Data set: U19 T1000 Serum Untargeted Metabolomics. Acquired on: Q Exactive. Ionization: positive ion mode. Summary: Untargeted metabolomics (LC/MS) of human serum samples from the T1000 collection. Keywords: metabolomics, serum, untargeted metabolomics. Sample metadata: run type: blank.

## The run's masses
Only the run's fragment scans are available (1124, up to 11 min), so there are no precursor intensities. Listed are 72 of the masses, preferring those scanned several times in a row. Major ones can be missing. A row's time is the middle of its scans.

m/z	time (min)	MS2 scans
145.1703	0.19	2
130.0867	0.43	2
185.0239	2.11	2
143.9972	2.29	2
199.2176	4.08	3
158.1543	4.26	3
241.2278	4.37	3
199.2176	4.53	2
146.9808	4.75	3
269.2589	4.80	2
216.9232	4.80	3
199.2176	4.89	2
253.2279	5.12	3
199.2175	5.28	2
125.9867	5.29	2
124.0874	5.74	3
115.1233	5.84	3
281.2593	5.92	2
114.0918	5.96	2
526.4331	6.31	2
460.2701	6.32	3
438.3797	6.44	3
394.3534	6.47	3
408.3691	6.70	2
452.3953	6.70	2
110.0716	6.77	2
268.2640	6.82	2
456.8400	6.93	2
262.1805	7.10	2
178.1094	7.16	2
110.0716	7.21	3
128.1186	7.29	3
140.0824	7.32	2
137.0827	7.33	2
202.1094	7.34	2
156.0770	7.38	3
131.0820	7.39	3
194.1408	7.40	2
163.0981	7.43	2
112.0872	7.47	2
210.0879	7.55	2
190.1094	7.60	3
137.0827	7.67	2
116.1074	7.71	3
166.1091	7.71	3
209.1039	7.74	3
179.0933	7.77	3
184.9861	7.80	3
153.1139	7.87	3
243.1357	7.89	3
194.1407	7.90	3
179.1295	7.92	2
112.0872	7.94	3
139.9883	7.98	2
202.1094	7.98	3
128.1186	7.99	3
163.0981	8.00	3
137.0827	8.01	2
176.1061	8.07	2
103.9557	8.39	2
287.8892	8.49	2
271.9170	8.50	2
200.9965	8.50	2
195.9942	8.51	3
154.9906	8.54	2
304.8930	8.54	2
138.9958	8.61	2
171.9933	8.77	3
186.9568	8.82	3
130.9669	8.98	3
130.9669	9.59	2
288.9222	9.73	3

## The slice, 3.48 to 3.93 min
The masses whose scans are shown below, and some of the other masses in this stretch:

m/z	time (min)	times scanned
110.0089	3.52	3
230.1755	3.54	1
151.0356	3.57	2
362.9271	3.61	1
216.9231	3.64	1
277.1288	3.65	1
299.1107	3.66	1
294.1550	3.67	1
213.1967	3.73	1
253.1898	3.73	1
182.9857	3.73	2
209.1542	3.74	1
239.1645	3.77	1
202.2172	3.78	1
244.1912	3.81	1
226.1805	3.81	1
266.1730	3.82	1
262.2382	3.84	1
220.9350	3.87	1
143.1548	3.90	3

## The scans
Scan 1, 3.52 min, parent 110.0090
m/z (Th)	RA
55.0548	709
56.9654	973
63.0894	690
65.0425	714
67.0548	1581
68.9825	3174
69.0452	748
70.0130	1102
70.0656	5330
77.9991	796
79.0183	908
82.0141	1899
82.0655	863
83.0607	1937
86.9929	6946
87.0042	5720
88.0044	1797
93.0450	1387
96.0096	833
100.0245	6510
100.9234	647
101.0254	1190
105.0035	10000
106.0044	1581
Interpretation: Reads as magnesium adduct ion (MgC3H4NO2+).

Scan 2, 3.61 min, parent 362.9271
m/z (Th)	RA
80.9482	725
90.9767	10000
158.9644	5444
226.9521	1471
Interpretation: Reads as salt cluster ion.

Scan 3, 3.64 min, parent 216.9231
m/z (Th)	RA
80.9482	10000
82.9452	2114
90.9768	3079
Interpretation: Reads as salt cluster ion (C2O2ClF3Na3+).

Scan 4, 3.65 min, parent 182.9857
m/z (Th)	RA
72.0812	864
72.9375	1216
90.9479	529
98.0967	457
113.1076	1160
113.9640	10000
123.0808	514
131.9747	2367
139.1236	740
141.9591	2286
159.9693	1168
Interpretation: Reads as inorganic or metal-containing ion.

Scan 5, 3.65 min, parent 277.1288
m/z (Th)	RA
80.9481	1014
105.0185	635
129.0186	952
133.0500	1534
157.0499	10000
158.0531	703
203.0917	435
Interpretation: Putatively Triethyl citrate (C12H20O7, [M+H]+): CCOC(=O)CC(O)(CC(=O)OCC)C(=O)OCC.
Assigned peaks:
  203.0917 C9H15O5+
  157.0499 C7H9O4+
  133.0500 C5H9O4+
  129.0186 C5H5O4+
  105.0185 C3H5O4+

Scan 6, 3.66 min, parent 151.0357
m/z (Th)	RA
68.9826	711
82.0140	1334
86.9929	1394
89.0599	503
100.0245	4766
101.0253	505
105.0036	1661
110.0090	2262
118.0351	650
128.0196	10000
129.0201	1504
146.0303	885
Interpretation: Reads as magnesium adduct ion (MgC5H7N2O2+).

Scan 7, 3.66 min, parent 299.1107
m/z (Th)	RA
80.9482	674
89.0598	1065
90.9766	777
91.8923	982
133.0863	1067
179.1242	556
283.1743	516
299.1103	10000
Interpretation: Appears at about the same time as scan 5, and the two masses fit one molecule, C12H20O7, as [M+H]+ there and [M+Na]+ here. The ion is then C12H20NaO7+.

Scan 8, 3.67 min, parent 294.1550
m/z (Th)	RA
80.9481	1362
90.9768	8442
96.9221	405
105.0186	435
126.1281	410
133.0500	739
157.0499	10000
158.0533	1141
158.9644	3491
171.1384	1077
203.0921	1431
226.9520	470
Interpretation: Appears at about the same time as scan 5, and together they fit one molecule, C12H20O7, as [M+H]+ there and [M+NH4]+ here. [M+NH4]+ of C12H20O7, probably Triethyl citrate, CCOC(=O)CC(O)(CC(=O)OCC)C(=O)OCC. Much of the strong signal is not assigned to this ion.

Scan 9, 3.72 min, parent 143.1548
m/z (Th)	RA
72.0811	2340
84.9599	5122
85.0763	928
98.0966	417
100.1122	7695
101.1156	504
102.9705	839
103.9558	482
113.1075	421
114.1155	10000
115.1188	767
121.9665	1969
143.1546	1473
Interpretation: Likely formula C8H18N2 ([M+H]+, ion C8H19N2+).
Assigned peaks:
  143.1546 C8H19N2+ (precursor)
  113.1075 C6H13N2+
  100.1122 C6H14N+
  98.0966 C6H12N+
  85.0763 C4H9N2+
  72.0811 C4H10N+

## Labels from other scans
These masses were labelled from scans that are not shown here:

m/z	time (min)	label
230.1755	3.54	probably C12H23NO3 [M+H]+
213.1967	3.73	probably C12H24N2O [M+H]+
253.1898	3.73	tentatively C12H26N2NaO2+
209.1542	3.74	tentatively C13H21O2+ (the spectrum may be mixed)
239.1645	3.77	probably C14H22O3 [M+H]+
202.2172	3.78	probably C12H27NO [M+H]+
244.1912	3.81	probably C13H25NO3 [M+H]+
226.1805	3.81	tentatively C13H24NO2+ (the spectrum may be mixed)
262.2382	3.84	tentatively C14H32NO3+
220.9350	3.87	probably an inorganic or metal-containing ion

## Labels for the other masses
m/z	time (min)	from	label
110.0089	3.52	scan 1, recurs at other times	probably a magnesium adduct ion (perhaps background, or a peak's tail)
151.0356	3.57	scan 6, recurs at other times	probably a magnesium adduct ion (perhaps background, or a peak's tail)
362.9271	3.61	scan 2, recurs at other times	probably a salt cluster ion (perhaps background, or a peak's tail)
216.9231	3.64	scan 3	probably a salt cluster ion
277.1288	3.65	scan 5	putatively Triethyl citrate, C12H20O7 [M+H]+, usually a lab contaminant
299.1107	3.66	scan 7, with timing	probably [M+Na]+ of the molecule that gives 277.1288 (putatively Triethyl citrate), usually a lab contaminant
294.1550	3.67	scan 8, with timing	probably [M+NH4]+ of the molecule that gives 277.1288 (putatively Triethyl citrate), usually a lab contaminant
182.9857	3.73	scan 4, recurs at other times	probably an inorganic or metal-containing ion (perhaps background, or a peak's tail)
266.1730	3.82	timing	probably [M+Na]+ of the molecule that gives 244.1912 (C13H25NO3)
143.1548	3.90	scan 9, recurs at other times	probably C8H18N2 [M+H]+ (perhaps background, or a peak's tail)

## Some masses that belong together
- At 3.65 min, 3 masses probably come from one molecule, putatively Triethyl citrate (C12H20O7), usually a lab contaminant: 277.1288 [M+H]+, 299.1107 [M+Na]+ and 294.1550 [M+NH4]+.
- At 3.81 min, 2 masses probably come from one molecule, C13H25NO3: 244.1912 [M+H]+ and 266.1730 [M+Na]+.